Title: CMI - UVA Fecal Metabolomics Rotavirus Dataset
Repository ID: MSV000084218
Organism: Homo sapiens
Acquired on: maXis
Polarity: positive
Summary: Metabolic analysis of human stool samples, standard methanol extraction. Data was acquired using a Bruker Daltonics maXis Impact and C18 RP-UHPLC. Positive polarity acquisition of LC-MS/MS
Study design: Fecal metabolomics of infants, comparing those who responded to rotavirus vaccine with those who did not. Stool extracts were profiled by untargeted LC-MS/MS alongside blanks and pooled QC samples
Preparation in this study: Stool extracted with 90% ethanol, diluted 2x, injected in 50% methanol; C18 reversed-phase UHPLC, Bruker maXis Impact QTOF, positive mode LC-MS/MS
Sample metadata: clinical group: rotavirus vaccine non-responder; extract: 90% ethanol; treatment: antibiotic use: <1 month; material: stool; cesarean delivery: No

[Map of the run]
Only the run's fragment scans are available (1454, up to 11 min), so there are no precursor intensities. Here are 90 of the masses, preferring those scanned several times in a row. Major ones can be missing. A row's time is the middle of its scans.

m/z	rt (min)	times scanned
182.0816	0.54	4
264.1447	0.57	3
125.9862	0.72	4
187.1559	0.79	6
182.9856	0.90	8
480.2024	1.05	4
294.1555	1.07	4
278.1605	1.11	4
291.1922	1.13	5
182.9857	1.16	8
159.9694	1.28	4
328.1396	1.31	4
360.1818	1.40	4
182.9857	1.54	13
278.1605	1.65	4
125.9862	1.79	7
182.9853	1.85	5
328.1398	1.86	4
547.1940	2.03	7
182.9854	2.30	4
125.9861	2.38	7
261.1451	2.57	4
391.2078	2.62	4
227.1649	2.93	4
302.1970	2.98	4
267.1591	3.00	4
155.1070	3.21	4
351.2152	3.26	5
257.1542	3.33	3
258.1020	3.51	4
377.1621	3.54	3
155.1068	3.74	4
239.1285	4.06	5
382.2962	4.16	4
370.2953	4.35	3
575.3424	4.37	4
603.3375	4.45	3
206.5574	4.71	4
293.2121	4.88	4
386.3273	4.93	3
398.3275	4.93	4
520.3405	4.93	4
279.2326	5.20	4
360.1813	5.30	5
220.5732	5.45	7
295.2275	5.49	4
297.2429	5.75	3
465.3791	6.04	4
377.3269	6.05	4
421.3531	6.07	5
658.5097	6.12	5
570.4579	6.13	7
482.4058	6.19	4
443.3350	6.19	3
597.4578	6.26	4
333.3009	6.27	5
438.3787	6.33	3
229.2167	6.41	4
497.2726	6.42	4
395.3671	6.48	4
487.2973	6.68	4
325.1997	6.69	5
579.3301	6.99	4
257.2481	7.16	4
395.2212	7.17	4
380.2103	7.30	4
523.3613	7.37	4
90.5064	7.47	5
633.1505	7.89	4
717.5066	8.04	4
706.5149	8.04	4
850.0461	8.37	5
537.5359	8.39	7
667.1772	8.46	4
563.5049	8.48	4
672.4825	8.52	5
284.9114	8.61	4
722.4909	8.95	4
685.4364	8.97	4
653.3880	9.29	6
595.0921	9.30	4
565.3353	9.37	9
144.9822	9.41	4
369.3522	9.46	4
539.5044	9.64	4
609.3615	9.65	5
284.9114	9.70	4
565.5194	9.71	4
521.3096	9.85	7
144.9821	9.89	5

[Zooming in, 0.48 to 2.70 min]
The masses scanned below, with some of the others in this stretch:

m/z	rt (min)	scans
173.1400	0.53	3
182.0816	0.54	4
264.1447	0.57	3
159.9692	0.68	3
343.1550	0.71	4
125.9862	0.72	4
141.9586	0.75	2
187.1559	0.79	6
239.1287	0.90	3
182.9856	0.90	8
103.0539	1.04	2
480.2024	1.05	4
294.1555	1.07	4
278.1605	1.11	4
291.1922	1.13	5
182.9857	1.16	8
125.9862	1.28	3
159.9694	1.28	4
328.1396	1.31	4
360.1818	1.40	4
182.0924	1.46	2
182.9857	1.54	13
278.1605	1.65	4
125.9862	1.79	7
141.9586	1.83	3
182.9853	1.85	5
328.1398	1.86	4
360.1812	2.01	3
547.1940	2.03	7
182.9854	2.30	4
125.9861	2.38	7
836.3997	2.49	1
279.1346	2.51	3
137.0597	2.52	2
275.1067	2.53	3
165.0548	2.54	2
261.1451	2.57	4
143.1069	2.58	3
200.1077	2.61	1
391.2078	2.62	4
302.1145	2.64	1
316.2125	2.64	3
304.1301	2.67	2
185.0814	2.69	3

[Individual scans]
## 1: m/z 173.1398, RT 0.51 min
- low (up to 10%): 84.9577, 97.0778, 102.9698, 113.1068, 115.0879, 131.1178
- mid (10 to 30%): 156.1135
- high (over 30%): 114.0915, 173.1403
Neutral formula C7H16N4O ([M+H]+); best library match Acetylagmatine, SMILES CC(=O)NCCCCN=C(N)N. No standard was run, so an isomer is possible.
Peak formulas, by exact mass: 113.1068: C6H13N2+ loss of CH4N2O | 114.0915: C6H12NO+ loss of CH5N3 | 131.1178: C6H15N2O+ loss of CH2N2 | 156.1135: C7H14N3O+ loss of NH3 | 173.1403: C7H17N4O+ (precursor)

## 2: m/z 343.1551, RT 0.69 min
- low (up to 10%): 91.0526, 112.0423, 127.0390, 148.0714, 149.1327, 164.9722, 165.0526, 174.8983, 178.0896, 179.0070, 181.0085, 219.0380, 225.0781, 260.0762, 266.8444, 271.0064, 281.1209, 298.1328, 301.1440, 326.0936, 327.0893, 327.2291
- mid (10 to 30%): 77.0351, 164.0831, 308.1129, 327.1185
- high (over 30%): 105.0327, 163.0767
Ion formula C20H23O5+; adduct and structure open.

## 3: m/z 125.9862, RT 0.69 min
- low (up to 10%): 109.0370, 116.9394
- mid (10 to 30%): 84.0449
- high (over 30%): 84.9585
Likely inorganic or metal-containing ion. Estimated probability 0.65.

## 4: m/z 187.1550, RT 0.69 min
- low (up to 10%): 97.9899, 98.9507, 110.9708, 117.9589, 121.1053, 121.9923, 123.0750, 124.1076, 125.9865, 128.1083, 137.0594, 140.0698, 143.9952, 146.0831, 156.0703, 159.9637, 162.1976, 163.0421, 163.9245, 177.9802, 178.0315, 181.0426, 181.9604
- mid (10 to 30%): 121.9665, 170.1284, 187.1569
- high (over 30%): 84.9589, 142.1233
Losses from the precursor: NH3 to 170.1284. Low-mass fragments fit 170.1284 C8H16N3O+, 142.1233 C8H16NO+.

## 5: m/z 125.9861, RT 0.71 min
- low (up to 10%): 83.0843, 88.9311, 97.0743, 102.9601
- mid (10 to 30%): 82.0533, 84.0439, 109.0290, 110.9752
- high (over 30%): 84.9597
Likely inorganic or metal-containing ion. A better scan would help confirm this. Estimated probability 0.78.

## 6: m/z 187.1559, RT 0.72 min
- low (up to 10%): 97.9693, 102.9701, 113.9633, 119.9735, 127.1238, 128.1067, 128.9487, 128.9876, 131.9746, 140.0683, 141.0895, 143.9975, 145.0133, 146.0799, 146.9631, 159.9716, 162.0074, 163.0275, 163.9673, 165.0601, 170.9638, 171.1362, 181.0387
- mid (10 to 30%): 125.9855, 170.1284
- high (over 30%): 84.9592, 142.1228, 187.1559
Tentative composition C8H19N4O+. The call may need more than this one scan.

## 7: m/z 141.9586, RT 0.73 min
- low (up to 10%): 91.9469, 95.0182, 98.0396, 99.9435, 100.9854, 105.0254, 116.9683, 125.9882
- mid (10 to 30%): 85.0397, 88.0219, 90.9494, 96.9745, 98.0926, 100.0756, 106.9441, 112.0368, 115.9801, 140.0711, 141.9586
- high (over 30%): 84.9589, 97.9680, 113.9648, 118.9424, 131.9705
Likely inorganic or metal-containing ion. Estimated probability 0.80.

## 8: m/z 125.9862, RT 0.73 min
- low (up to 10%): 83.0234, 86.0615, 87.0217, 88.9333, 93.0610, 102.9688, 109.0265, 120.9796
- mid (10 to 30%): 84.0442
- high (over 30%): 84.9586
Likely calcium adduct ion: CaC3H4NO2+. Estimated probability 0.65.

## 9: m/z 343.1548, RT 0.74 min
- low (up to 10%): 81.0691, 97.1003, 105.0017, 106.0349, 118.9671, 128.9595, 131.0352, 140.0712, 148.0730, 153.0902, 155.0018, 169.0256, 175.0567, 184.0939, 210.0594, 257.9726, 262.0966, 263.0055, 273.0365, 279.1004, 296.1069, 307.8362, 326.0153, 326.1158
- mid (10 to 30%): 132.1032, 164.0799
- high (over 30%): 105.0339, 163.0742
Ion formula C20H23O5+; adduct and structure open.

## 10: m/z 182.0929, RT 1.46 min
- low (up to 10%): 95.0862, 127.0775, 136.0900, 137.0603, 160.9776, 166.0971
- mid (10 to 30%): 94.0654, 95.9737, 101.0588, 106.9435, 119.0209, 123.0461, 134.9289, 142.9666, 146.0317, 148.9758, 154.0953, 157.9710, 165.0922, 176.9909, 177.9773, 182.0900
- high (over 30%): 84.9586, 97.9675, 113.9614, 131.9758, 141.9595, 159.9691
Tentative composition C8H12N3O2+. The call may need more than this one scan. Much of the strong signal is not assigned to this ion.

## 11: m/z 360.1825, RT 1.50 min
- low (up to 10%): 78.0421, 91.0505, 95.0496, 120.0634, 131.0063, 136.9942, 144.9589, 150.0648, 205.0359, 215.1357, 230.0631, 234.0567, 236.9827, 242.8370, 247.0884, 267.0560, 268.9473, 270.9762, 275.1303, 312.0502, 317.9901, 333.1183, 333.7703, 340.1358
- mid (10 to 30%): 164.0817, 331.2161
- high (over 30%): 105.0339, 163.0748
Tentative composition C20H26NO5+. A better scan would help confirm this. Estimated probability 0.87.
Peak formulas, by exact mass: 95.0496: C6H7O+ | 105.0339: C7H5O+ | 163.0748: C10H11O2+

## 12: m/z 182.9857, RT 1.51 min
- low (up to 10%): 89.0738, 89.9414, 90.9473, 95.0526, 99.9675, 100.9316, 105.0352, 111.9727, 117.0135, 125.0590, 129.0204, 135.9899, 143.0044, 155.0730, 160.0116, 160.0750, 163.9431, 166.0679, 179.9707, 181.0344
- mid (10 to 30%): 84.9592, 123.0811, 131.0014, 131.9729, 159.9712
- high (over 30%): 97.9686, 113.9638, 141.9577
Likely inorganic or metal-containing ion. A better scan would help confirm this. Estimated probability 0.78.

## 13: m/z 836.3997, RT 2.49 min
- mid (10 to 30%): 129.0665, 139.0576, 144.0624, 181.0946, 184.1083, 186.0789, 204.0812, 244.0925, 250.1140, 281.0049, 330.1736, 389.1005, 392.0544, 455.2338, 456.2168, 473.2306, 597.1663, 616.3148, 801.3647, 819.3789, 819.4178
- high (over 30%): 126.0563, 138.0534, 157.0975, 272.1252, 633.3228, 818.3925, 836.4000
Low-mass fragments fit 157.0975 C7H13N2O2+, 129.0665 C5H9N2O2+.

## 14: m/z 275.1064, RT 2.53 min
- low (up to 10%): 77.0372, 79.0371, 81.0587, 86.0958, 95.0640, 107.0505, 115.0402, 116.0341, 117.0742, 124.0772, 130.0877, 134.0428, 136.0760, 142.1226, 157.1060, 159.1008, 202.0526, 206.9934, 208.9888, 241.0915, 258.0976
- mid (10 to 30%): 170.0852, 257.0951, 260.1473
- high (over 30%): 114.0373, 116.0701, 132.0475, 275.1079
C11H19N2O4S+; most likely C11H18N2O4S as [M+H]+. No structure assigned. Estimated probability 0.92. Class: Carboxylic acids and derivatives.
Peak formulas, by exact mass: 86.0958: C5H12N+ | 114.0373: C5H8NS+ | 116.0341: C4H6NO3+ | 116.0701: C5H10NO2+ | 132.0475: C5H10NOS+ | 136.0760: C8H10NO+ | 159.1008: C8H15O3+ | 202.0526: C8H12NO3S+ loss of C3H7NO | 257.0951: C11H17N2O3S+ loss of H2O | 275.1079: C11H19N2O4S+ (precursor)

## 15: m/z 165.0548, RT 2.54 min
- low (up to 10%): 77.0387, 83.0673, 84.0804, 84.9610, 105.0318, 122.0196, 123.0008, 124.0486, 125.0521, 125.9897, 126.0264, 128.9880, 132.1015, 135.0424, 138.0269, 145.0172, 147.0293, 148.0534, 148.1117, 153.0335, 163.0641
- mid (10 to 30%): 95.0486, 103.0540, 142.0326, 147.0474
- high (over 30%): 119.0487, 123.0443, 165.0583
Ion formula C9H9O3+; adduct and structure open. Estimated probability 1.00.
Peak formulas, by exact mass: 77.0387: C6H5+ loss of C3H4O3 | 95.0486: C6H7O+ loss of C3H2O2 | 103.0540: C8H7+ loss of CH2O3 | 119.0487: C8H7O+ loss of CH2O2 | 123.0443: C7H7O2+ loss of C2H2O

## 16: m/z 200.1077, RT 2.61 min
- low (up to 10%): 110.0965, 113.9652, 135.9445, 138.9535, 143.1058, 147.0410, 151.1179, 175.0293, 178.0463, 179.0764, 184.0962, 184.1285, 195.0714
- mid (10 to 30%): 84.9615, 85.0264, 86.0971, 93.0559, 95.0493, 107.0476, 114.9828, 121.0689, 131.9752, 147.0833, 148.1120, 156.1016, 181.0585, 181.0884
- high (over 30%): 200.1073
Low-mass fragments fit 95.0493 C6H7O+.

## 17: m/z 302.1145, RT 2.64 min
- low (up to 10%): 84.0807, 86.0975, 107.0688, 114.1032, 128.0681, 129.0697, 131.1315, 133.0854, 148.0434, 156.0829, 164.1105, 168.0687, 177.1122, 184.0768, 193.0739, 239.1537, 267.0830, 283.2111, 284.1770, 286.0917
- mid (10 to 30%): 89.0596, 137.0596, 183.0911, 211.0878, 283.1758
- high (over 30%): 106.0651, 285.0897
Low-mass fragments fit 129.0697 C10H9+, 114.1032 C5H12N3+, 106.0651 C7H8N+, 89.0596 C4H9O2+.

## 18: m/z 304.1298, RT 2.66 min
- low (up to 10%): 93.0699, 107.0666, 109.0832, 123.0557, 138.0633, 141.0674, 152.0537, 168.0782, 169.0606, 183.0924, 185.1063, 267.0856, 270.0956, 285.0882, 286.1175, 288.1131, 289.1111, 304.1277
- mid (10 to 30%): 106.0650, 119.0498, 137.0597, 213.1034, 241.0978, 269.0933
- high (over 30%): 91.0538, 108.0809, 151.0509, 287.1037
Losses from the precursor: NH3 to 287.1037, H2O + NH3 to 269.0933. Tentative formulas, best first: C15H18N3O4+ 0.97. Top candidate: [M+H]+ of C15H17N3O4. Under C15H18N3O4+: fragment formulas: 287.1037 C15H15N2O4+, 269.0933 C15H13N2O3+, 241.0978 C14H13N2O2+, 213.1034 C13H13N2O+, 183.0924 C12H11N2+, 169.0606 C7H9N2O3+, 151.0509 C7H7N2O2+, 137.0597 C8H9O2+, 123.0557 C6H7N2O+, 119.0498 C8H7O+, 108.0809 C7H10N+, 106.0650 C7H8N+, 91.0538 C7H7+.

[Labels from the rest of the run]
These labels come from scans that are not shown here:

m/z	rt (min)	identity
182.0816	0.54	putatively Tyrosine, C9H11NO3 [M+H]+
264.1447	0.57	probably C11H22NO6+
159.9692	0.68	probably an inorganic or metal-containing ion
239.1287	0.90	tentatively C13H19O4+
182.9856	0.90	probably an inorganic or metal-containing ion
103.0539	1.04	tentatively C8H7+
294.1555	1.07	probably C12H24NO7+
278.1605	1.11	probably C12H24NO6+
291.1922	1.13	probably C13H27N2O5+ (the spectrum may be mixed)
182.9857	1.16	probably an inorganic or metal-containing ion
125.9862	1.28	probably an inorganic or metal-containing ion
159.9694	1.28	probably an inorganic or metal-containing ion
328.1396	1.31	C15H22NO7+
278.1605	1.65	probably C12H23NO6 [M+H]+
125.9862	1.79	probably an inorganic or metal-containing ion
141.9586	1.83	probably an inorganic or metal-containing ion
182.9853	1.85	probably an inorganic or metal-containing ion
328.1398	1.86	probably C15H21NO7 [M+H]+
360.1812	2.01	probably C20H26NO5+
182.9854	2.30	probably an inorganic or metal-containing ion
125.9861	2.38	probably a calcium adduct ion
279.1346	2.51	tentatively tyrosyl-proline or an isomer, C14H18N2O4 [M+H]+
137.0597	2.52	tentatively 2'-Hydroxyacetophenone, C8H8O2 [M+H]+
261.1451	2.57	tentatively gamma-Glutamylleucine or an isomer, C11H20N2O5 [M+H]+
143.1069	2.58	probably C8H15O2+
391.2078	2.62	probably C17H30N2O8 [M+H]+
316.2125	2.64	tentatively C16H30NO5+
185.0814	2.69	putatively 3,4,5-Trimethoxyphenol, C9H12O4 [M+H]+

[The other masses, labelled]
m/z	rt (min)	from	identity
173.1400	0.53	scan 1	putatively Acetylagmatine, C7H16N4O [M+H]+
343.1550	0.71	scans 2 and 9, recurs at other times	probably C20H23O5+ (perhaps background, or a peak's tail)
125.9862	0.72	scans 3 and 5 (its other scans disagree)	probably an inorganic or metal-containing ion
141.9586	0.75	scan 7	probably an inorganic or metal-containing ion
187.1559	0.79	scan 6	tentatively C8H19N4O+
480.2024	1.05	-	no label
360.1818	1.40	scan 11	tentatively C20H26NO5+
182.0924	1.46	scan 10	tentatively C8H12N3O2+ (the spectrum may be mixed)
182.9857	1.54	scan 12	probably an inorganic or metal-containing ion
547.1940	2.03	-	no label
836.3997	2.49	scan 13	no label
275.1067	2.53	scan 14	probably C11H18N2O4S [M+H]+
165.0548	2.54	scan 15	C9H9O3+
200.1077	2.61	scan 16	no label
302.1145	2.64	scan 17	no label
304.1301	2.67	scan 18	no label